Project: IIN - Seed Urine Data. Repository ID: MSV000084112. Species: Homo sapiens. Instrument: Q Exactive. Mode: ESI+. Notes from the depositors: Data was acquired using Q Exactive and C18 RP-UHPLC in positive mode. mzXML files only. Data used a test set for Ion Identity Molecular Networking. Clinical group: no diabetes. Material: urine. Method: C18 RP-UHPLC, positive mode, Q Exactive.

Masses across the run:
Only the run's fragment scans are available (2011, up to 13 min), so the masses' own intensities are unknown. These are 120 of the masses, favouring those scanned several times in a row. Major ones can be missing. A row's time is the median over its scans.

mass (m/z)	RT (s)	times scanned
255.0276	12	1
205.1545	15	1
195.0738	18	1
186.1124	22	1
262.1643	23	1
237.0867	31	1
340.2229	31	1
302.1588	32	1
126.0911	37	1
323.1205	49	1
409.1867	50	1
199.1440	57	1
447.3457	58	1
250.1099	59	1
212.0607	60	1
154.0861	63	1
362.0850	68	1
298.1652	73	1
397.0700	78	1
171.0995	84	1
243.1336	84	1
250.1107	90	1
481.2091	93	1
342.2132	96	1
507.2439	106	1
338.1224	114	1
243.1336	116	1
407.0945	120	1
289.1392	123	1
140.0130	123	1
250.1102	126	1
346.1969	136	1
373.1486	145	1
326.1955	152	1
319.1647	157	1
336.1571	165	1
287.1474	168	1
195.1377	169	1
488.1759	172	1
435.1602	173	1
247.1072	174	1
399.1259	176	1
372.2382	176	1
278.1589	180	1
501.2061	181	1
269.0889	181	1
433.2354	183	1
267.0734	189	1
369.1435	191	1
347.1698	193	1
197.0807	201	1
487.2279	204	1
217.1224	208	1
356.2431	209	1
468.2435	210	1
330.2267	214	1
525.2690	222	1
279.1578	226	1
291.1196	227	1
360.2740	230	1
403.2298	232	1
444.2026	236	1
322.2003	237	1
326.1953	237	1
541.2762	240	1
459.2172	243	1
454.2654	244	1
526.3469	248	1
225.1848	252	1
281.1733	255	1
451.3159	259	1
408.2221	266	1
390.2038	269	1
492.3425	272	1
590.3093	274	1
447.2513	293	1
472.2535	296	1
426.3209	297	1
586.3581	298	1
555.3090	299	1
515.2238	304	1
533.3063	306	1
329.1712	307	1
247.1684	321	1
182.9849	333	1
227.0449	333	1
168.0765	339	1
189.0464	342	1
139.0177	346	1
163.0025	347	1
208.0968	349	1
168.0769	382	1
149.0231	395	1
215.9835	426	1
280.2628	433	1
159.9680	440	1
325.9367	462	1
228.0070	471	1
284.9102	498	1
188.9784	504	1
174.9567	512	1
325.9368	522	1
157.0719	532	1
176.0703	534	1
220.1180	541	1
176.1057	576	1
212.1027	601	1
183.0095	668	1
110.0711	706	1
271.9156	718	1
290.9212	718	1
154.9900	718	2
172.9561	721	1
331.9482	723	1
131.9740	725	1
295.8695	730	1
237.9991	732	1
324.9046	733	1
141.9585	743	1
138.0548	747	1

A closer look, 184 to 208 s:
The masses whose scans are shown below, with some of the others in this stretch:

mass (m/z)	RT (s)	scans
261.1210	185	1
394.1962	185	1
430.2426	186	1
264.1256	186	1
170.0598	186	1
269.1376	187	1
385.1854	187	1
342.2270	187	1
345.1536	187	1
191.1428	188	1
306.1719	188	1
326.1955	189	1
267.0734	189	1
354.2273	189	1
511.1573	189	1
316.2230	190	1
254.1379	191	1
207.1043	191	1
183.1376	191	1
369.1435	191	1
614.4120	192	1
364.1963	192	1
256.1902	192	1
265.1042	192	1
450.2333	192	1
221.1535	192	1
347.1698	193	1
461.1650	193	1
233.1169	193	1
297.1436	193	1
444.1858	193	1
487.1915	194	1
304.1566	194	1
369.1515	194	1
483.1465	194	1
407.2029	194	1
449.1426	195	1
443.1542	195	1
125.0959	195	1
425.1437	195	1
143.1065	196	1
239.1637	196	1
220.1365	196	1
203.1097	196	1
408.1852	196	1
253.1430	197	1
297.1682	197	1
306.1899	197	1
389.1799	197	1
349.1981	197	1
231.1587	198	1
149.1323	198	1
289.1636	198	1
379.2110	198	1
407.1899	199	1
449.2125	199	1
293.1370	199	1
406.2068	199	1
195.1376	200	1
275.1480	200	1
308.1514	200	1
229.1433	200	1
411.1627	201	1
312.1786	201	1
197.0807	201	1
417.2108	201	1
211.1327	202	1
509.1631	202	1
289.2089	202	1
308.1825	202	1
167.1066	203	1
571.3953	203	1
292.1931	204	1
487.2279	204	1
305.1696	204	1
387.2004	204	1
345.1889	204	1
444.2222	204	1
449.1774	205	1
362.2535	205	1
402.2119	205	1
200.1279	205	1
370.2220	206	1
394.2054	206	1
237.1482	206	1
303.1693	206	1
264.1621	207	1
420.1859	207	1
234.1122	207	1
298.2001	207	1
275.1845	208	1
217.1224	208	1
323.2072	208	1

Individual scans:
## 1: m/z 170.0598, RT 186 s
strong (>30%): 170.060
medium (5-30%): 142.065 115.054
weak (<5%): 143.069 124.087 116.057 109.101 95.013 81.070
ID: Composition C11H8NO+; not identified further. Confidence 1.00.
Peak assignments:
170.060: precursor
142.065: C10H8N+
115.054: C9H7+

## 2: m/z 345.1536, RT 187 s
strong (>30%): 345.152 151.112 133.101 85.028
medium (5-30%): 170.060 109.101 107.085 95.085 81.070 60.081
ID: By mass alone: 151.112 C10H15O+, 133.101 C10H13+, 109.101 C8H13+, 107.085 C8H11+, 95.085 C7H11+, 85.028 C4H5O2+, 81.070 C6H9+, 60.081 C3H10N+.

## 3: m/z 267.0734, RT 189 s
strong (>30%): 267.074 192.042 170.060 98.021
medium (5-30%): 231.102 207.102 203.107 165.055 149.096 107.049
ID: C13H12N2NaO3+; most likely C13H12N2O3 as [M+Na]+. No structure assigned. Confidence 0.96.
Peak assignments:
267.074: precursor
192.042: C11H7NNaO+
170.060: C11H8NO+
165.055: C9H9O3+
107.049: C7H7O+
98.021: C2H5NNaO2+
Structure candidates for C13H12N2O3 [M+Na]+, most likely first:
Indolyl-3-acryloylglycine, O=C(O)CNC(=O)C=Cc1c[nH]c2ccccc12, p=0.18
2-[3-(1H-indol-2-yl)prop-2-enoylamino]acetic acid, O=C(O)CNC(=O)C=Cc1cc2ccccc2[nH]1, p=0.18
other, p=0.64

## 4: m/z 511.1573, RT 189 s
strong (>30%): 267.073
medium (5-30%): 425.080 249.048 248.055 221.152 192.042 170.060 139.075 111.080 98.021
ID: Appears at about the same time as scan 3, and the two masses fit one molecule, C13H12N2O3, as [M+Na]+ there and [2M+Na]+ here. The ion is then C26H24N4NaO6+.
Peak assignments:
249.048: C9H10N2NaO5+
248.055: C12H10NO5+
192.042: C11H7NNaO+
170.060: C11H8NO+
139.075: C8H11O2+
111.080: C7H11O+
98.021: C2H5NNaO2+

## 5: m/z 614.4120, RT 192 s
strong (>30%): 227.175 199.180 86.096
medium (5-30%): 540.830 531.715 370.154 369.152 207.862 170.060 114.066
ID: C30H56N5O8+; most likely C30H55N5O8 as [M+H]+. No structure assigned. Confidence 0.81.
Peak assignments:
369.152: C16H23N3O7+•
227.175: C12H23N2O2+
199.180: C11H23N2O+
170.060: C11H8NO+
114.066: C4H8N3O+
86.096: C5H12N+

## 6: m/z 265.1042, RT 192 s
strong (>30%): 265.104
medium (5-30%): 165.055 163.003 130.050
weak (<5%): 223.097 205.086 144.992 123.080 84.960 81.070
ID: Composition C12H18NaO5+; not identified further. Another ion of the same compound would help confirm this.

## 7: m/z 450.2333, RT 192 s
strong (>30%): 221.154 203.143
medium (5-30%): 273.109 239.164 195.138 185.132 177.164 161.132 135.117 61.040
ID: C20H36NO10+; most likely C20H32O10 as [M+NH4]+. No structure assigned. Confidence 0.97.
Peak assignments:
239.164: C14H23O3+
221.154: C14H21O2+
203.143: C14H19O+
195.138: C12H19O2+
185.132: C14H17+
177.164: C13H21+
161.132: C12H17+
135.117: C10H15+

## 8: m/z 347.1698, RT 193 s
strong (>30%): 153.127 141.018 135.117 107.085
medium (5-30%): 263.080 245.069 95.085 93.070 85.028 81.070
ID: C16H27O8+; most likely C16H26O8 as [M+H]+. No structure assigned. Confidence 0.85.
Peak assignments:
153.127: C10H17O+
141.018: C6H5O4+
135.117: C10H15+
107.085: C8H11+
95.085: C7H11+
93.070: C7H9+
85.028: C4H5O2+
81.070: C6H9+

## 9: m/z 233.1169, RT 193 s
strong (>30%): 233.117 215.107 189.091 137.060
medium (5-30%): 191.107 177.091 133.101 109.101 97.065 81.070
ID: Composition C14H17O3+; not identified further. Confidence 1.00.
Peak assignments:
233.117: precursor
215.107: C14H15O2+
191.107: C12H15O2+
189.091: C12H13O2+
177.091: C11H13O2+
137.060: C8H9O2+
133.101: C10H13+
109.101: C8H13+
97.065: C6H9O+
81.070: C6H9+

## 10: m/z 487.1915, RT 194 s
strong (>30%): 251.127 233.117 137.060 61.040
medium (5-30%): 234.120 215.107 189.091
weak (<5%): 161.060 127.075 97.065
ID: Formula candidates: C21H31N2O11+, score 0.61. Assuming C21H31N2O11+: fragments: 251.127 C14H19O4+, 233.117 C14H17O3+, 215.107 C14H15O2+, 189.091 C12H13O2+, 161.060 C10H9O2+, 137.060 C8H9O2+.

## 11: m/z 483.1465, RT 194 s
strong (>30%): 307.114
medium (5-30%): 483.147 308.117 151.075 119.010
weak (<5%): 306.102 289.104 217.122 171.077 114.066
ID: C20H28NaO12+; most likely C20H28O12 as [M+Na]+. No structure assigned. Confidence 0.74.
Peak assignments:
483.147: precursor
307.114: C14H20NaO6+
151.075: C9H11O2+
119.010: C5H4NaO2+

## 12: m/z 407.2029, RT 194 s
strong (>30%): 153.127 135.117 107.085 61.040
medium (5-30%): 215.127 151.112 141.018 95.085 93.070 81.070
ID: Formula candidates: C20H32NaO7+, score 0.20; C17H31N2O9+, score 0.11. By mass alone: 153.127 C10H17O+, 151.112 C10H15O+, 135.117 C10H15+, 107.085 C8H11+, 95.085 C7H11+, 93.070 C7H9+, 81.070 C6H9+.

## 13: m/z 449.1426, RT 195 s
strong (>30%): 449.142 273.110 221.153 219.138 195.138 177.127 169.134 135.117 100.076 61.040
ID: C20H26NaO10+; most likely C20H26O10 as [M+Na]+. No structure assigned. This scan alone may not settle the call. Confidence 0.83.
Peak assignments:
449.142: precursor
273.110: C14H18NaO4+
221.153: C14H21O2+
219.138: C14H19O2+
195.138: C12H19O2+
177.127: C12H17O+
135.117: C10H15+

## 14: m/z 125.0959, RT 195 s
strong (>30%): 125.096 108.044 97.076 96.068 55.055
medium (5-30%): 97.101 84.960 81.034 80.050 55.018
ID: Composition C8H13O+; not identified further.

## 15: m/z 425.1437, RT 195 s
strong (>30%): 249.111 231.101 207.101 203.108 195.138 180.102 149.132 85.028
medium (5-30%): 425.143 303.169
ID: Tentative composition C20H25O10+. Confidence 0.63.
Peak assignments:
425.143: precursor
249.111: C14H17O4+
231.101: C14H15O3+
207.101: C12H15O3+
195.138: C12H19O2+
149.132: C11H17+
85.028: C4H5O2+

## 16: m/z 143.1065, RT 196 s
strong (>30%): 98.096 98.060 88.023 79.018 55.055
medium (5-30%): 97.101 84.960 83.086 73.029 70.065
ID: Losses from the precursor: CH2O2 to 97.101, C2H4O2 to 83.086. By mass alone: 98.096 C6H12N+, 98.060 C5H8NO+, 97.101 C7H13+, 83.086 C6H11+, 73.029 C3H5O2+, 70.065 C4H8N+, 55.055 C4H7+.

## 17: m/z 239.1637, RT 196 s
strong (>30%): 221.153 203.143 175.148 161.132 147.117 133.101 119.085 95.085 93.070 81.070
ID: Losses from the precursor: H2O to 221.153, 2 H2O to 203.143, CH2O2 + H2O to 175.148. By mass alone: 161.132 C12H17+, 147.117 C11H15+, 133.101 C10H13+, 119.085 C9H11+, 95.085 C7H11+, 93.070 C7H9+, 81.070 C6H9+.

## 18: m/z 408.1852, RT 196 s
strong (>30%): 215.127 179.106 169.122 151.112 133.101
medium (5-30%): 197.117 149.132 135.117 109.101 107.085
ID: C17H30NO10+; most likely C17H26O10 as [M+NH4]+. No structure assigned. Confidence 0.97.
Peak assignments:
215.127: C11H19O4+
197.117: C11H17O3+
179.106: C11H15O2+
169.122: C10H17O2+
151.112: C10H15O+
149.132: C11H17+
135.117: C10H15+
133.101: C10H13+
109.101: C8H13+
107.085: C8H11+

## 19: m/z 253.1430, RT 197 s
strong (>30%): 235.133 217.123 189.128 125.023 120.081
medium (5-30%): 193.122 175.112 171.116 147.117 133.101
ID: Losses from the precursor: H2O to 235.133, 2 H2O to 217.123, C2H4O2 to 193.122, CH2O2 + H2O to 189.128. By mass alone: 147.117 C11H15+, 133.101 C10H13+, 125.023 C6H5O3+, 120.081 C8H10N+.

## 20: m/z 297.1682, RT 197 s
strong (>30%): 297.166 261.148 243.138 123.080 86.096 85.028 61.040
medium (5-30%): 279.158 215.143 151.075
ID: Losses from the precursor: H2O to 279.158, 2 H2O to 261.148, 3 H2O to 243.138. By mass alone: 123.080 C8H11O+, 86.096 C5H12N+, 85.028 C4H5O2+.

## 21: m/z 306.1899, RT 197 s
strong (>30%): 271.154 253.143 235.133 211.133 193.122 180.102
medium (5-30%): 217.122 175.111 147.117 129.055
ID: Tentative composition C14H28NO6+. Confidence 0.56.
Peak assignments:
271.154: C14H23O5+
253.143: C14H21O4+
235.133: C14H19O3+
217.122: C14H17O2+
211.133: C12H19O3+
193.122: C12H17O2+
175.111: C12H15O+
147.117: C11H15+
129.055: C6H9O3+

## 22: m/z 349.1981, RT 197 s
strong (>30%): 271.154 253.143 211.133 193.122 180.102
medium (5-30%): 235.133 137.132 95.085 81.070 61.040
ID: Tentative composition C18H30NaO5+. Another ion of the same compound would help confirm this. Confidence 0.56.
Peak assignments:
271.154: C14H23O5+
253.143: C14H21O4+
235.133: C14H19O3+
211.133: C12H19O3+
193.122: C12H17O2+
137.132: C10H17+
95.085: C7H11+
81.070: C6H9+

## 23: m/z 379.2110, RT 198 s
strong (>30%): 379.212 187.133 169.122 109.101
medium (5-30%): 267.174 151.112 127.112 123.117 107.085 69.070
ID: C21H31O6+; most likely C21H30O6 as [M+H]+. No structure assigned. Confidence 0.75.
Peak assignments:
379.212: precursor
267.174: C19H23O+
187.133: C10H19O3+
169.122: C10H17O2+
151.112: C10H15O+
127.112: C8H15O+
123.117: C9H15+
109.101: C8H13+
107.085: C8H11+
69.070: C5H9+

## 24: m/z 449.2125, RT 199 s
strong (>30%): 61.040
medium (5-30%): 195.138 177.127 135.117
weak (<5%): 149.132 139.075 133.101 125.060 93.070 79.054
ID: Composition C19H33N2O10+; not identified further. Another ion of the same compound would help confirm this. Confidence 0.95.
Peak assignments:
195.138: C12H19O2+
177.127: C12H17O+
135.117: C10H15+
125.060: C7H9O2+

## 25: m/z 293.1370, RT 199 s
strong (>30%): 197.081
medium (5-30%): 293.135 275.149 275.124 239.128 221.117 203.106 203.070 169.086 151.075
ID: Tentative composition C16H21O5+. This scan alone may not settle the call. Confidence 0.60.
Peak assignments:
293.135: precursor
239.128: C13H19O4+
221.117: C13H17O3+
203.106: C13H15O2+
203.070: C12H11O3+
197.081: C10H13O4+
169.086: C9H13O3+
151.075: C9H11O2+

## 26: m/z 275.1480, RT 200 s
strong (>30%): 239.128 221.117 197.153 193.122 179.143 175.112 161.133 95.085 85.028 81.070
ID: C13H23O6+; most likely C13H22O6 as [M+H]+. No structure assigned. Confidence 0.78.
Peak assignments:
239.128: C13H19O4+
221.117: C13H17O3+
197.153: C12H21O2+
193.122: C12H17O2+
179.143: C12H19O+
175.112: C12H15O+
161.133: C12H17+
95.085: C7H11+
85.028: C4H5O2+
81.070: C6H9+

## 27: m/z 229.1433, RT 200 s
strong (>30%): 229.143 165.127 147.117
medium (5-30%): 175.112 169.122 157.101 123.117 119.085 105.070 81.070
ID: [M+H]+ of C12H20O4. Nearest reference: FA 12:2;O2; the fit is partial.
Peak assignments:
229.143: precursor
175.112: C12H15O+
165.127: C11H17O+
157.101: C12H13+
147.117: C11H15+
123.117: C9H15+
119.085: C9H11+
105.070: C8H9+
81.070: C6H9+

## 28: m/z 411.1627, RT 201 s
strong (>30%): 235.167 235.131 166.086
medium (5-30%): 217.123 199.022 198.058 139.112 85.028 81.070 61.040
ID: C18H28NaO9+; most likely C18H28O9 as [M+Na]+. No structure assigned. Confidence 0.91.
Peak assignments:
235.167: C13H24NaO2+
235.131: C12H20NaO3+
217.123: C14H17O2+
199.022: C6H8NaO6+
139.112: C9H15O+
85.028: C4H5O2+
81.070: C6H9+

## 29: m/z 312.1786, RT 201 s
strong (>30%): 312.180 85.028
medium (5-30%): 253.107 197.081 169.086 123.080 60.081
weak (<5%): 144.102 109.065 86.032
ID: Tentative composition C16H26NO5+. Confidence 0.74.
Peak assignments:
312.180: precursor
253.107: C13H17O5+
197.081: C10H13O4+
169.086: C9H13O3+
144.102: C7H14NO2+
123.080: C8H11O+
85.028: C4H5O2+
60.081: C3H10N+

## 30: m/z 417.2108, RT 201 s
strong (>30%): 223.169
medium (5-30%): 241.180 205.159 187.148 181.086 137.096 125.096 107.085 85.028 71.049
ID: C20H33O9+; most likely C20H32O9 as [M+H]+. No structure assigned. Confidence 0.75.
Peak assignments:
241.180: C14H25O3+
223.169: C14H23O2+
205.159: C14H21O+
187.148: C14H19+
181.086: C10H13O3+
137.096: C9H13O+
125.096: C8H13O+
107.085: C8H11+
85.028: C4H5O2+
71.049: C4H7O+

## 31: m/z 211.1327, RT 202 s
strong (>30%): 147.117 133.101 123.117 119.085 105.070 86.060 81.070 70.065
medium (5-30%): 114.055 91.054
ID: Elutes with scan 27, and together they fit one molecule, C12H20O4, as [M+H]+ there and [M+H-H2O]+ here. From this scan alone: Losses from the precursor: CH2O2 + H2O to 147.117. By mass alone: 147.117 C11H15+, 133.101 C10H13+, 123.117 C9H15+, 119.085 C9H11+, 105.070 C8H9+, 91.054 C7H7+, 81.070 C6H9+.

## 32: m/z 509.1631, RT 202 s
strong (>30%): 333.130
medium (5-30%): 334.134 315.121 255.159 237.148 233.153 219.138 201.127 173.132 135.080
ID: Tentative composition C22H30NaO12+. This spectrum alone may not be enough to confirm it. Confidence 0.53.
Peak assignments:
333.130: C16H22NaO6+
255.159: C14H23O4+
237.148: C14H21O3+
233.153: C15H21O2+
219.138: C14H19O2+
201.127: C14H17O+
173.132: C13H17+
135.080: C9H11O+

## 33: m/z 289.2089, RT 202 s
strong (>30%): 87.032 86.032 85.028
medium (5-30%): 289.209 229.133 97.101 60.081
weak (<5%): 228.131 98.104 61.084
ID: By mass alone: 85.028 C4H5O2+, 60.081 C3H10N+.

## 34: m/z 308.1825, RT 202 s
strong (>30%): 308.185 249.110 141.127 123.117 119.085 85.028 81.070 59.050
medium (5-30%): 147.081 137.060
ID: C17H26NO4+; most likely C17H25NO4 as [M+H]+. No structure assigned. Confidence 0.72.
Peak assignments:
308.185: precursor
147.081: C10H11O+
141.127: C9H17O+
137.060: C8H9O2+
123.117: C9H15+
119.085: C9H11+
85.028: C4H5O2+
81.070: C6H9+
59.050: C3H7O+

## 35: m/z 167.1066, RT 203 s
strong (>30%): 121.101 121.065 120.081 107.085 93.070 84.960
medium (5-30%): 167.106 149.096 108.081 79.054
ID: Losses from the precursor: H2O to 149.096, CH2O2 to 121.101, C2H6O to 121.065, C2H4O2 to 107.085. By mass alone: 149.096 C10H13O+, 121.101 C9H13+, 121.065 C8H9O+, 120.081 C8H10N+, 108.081 C7H10N+, 107.085 C8H11+, 93.070 C7H9+, 79.054 C6H7+.

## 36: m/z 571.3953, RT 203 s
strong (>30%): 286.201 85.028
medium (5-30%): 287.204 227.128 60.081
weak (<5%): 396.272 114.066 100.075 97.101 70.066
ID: Composition C30H55N2O8+; not identified further. Confidence 0.97. Class: Fatty Acyls.
Peak assignments:
286.201: C15H28NO4+
227.128: C12H19O4+
85.028: C4H5O2+
60.081: C3H10N+

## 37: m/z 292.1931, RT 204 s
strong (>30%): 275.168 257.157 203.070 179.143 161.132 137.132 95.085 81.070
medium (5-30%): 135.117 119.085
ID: Formula candidates: C14H30NO3S+, score 0.73. If right, neutral C14H29NO3S, [M+H]+. Assuming C14H30NO3S+: fragment formulas: 275.168 C14H27O3S+, 257.157 C14H25O2S+, 179.143 C12H19O+, 161.132 C12H17+, 137.132 C10H17+, 135.117 C10H15+, 119.085 C9H11+, 95.085 C7H11+, 81.070 C6H9+. Losses from the precursor: H2O + NH3 to 257.157.

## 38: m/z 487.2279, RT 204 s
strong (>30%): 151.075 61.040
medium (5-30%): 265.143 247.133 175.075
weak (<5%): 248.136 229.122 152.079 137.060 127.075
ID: Tentative composition C22H35N2O10+. Another ion of the same compound would help confirm this. Confidence 0.62.
Peak assignments:
265.143: C15H21O4+
247.133: C15H19O3+
175.075: C11H11O2+
151.075: C9H11O2+

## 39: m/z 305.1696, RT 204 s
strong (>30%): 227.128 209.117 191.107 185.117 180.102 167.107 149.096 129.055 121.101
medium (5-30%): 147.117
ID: Formula candidates: C13H25N2O6+, score 0.35. By mass alone: 149.096 C10H13O+, 147.117 C11H15+, 129.055 C6H9O3+, 121.101 C9H13+.

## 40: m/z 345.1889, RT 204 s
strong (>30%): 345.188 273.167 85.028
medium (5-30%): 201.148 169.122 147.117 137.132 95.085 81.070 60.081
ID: C15H30NaO7+; most likely C15H30O7 as [M+Na]+. No structure assigned. Confidence 0.80. Class: Organooxygen compounds. Another ion of the same compound would help confirm this.
Peak assignments:
345.188: precursor
273.167: C12H26NaO5+
201.148: C11H21O3+
169.122: C10H17O2+
147.117: C11H15+
137.132: C10H17+
95.085: C7H11+
85.028: C4H5O2+
81.070: C6H9+

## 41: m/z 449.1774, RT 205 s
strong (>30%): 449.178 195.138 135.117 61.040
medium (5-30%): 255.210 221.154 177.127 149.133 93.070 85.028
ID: C21H30NaO9+; most likely C21H30O9 as [M+Na]+. No structure assigned. Another ion of the same compound would help confirm this. Confidence 0.92.
Peak assignments:
449.178: precursor
221.154: C14H21O2+
195.138: C12H19O2+
177.127: C12H17O+
149.133: C11H17+
135.117: C10H15+
93.070: C7H9+
85.028: C4H5O2+

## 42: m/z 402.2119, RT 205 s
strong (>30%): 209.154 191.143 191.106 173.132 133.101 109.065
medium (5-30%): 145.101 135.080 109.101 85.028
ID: C19H32NO8+; most likely C19H28O8 as [M+NH4]+. No structure assigned. Confidence 0.91.
Peak assignments:
209.154: C13H21O2+
191.143: C13H19O+
191.106: C12H15O2+
173.132: C13H17+
145.101: C11H13+
135.080: C9H11O+
133.101: C10H13+
109.101: C8H13+
109.065: C7H9O+
85.028: C4H5O2+

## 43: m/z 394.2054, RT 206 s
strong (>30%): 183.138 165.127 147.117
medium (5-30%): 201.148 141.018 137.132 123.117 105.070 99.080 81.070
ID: C17H32NO9+; most likely C17H28O9 as [M+NH4]+. No structure assigned. Confidence 0.98.
Peak assignments:
201.148: C11H21O3+
183.138: C11H19O2+
165.127: C11H17O+
147.117: C11H15+
141.018: C6H5O4+
137.132: C10H17+
123.117: C9H15+
105.070: C8H9+
99.080: C6H11O+
81.070: C6H9+

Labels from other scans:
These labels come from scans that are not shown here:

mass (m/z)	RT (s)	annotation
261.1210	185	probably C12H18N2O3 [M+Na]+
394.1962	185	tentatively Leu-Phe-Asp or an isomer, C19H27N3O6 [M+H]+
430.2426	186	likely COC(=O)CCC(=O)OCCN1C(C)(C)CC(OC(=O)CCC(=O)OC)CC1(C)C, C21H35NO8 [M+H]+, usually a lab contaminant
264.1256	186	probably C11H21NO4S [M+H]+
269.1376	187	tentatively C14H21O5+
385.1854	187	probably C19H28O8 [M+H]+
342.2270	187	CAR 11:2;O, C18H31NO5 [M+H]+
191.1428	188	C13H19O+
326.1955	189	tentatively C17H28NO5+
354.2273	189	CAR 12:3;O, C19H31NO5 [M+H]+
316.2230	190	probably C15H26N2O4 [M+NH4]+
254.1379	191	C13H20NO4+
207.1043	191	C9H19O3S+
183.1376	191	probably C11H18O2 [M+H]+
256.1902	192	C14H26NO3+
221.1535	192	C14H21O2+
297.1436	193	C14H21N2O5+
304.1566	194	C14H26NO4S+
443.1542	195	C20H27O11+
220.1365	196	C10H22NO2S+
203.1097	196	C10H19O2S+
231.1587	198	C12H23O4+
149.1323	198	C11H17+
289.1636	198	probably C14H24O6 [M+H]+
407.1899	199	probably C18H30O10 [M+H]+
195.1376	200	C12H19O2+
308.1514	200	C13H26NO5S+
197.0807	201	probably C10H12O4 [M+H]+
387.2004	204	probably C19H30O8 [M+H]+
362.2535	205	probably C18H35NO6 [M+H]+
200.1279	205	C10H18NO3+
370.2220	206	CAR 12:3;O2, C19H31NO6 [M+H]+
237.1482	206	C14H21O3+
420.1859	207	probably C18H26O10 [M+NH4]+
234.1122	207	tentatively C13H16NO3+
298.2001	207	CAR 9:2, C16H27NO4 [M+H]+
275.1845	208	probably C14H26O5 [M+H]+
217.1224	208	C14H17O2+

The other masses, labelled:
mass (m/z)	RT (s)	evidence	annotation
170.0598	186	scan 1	C11H8NO+
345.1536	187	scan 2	unknown
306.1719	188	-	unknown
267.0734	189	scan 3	probably C13H12N2O3 [M+Na]+
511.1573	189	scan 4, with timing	probably [2M+Na]+ of the molecule that gives 267.0734 (C13H12N2O3)
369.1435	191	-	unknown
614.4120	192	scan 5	probably C30H55N5O8 [M+H]+
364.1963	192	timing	probably [M+NH4]+ of the molecule that gives 347.1698 (C16H26O8)
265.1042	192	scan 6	probably C12H18NaO5+
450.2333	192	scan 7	probably C20H32O10 [M+NH4]+
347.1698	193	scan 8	probably C16H26O8 [M+H]+
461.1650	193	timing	probably [M+H]+ of the molecule that gives 483.1465 (C20H28O12)
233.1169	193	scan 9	C14H17O3+
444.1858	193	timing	probably [M+NH4]+ of the molecule that gives 449.1426 (C20H26O10)
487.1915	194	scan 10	unknown
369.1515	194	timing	probably [M+Na]+ of the molecule that gives 347.1698 (C16H26O8)
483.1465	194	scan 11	probably C20H28O12 [M+Na]+
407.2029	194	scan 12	unknown
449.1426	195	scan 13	probably C20H26O10 [M+Na]+
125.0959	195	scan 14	probably C8H13O+
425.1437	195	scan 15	tentatively C20H25O10+
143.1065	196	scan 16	unknown
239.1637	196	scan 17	unknown
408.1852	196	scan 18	probably C17H26O10 [M+NH4]+
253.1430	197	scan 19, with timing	probably [M+H-2H2O]+ of the molecule that gives 289.1636 (C14H24O6)
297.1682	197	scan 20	unknown
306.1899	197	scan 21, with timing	probably [M+NH4]+ of the molecule that gives 289.1636 (C14H24O6)
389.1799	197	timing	probably [M+H]+ of the molecule that gives 411.1627 (C18H28O9)
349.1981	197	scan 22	tentatively C18H30NaO5+
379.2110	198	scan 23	probably C21H30O6 [M+H]+
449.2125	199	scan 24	probably C19H33N2O10+
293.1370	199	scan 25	tentatively C16H21O5+
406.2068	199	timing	probably [M+NH4]+ of the molecule that gives 411.1627 (C18H28O9)
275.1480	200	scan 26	probably C13H22O6 [M+H]+
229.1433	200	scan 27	tentatively FA 12:2;O2 or an isomer, C12H20O4 [M+H]+
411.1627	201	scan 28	probably C18H28O9 [M+Na]+
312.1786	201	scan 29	tentatively C16H26NO5+
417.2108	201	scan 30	probably C20H32O9 [M+H]+
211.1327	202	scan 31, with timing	probably [M+H-H2O]+ of the molecule that gives 229.1433 (tentatively FA 12:2;O2 or an isomer)
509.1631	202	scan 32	tentatively C22H30NaO12+
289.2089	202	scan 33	unknown
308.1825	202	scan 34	probably C17H25NO4 [M+H]+
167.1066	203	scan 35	unknown
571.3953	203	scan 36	C30H55N2O8+
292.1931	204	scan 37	unknown
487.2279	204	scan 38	tentatively C22H35N2O10+
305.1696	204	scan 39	unknown
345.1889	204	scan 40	probably C15H30O7 [M+Na]+
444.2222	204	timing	probably [M+NH4]+ of the molecule that gives 449.1774 (C21H30O9)
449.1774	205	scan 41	probably C21H30O9 [M+Na]+
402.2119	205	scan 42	probably C19H28O8 [M+NH4]+
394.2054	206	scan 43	probably C17H28O9 [M+NH4]+
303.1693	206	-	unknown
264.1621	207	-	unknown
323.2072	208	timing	probably [M+H]+ of the molecule that gives 345.1889 (C15H30O7)

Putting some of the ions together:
- At 189 s, 2 masses probably come from one molecule, C13H12N2O3: 267.0734 [M+Na]+ and 511.1573 [2M+Na]+.
- At 193 s, 3 masses probably come from one molecule, C16H26O8: 347.1698 [M+H]+, 369.1515 [M+Na]+ and 364.1963 [M+NH4]+.
- At 194 s, 2 masses probably come from one molecule, C20H28O12: 483.1465 [M+Na]+ and 461.1650 [M+H]+.
- At 195 s, 2 masses probably come from one molecule, C20H26O10: 449.1426 [M+Na]+ and 444.1858 [M+NH4]+.
- At 198 s, 3 masses probably come from one molecule, C14H24O6: 289.1636 [M+H]+, 306.1899 [M+NH4]+ and 253.1430 [M+H-2H2O]+.
- At 200 s, 2 masses probably come from one molecule, tentatively FA 12:2;O2 or an isomer (C12H20O4): 229.1433 [M+H]+ and 211.1327 [M+H-H2O]+.
- At 201 s, 3 masses probably come from one molecule, C18H28O9: 411.1627 [M+Na]+, 389.1799 [M+H]+ and 406.2068 [M+NH4]+.
- At 204 s, 2 masses probably come from one molecule, C15H30O7: 345.1889 [M+Na]+ and 323.2072 [M+H]+.
- At 205 s, 2 masses probably come from one molecule, C21H30O9: 449.1774 [M+Na]+ and 444.2222 [M+NH4]+.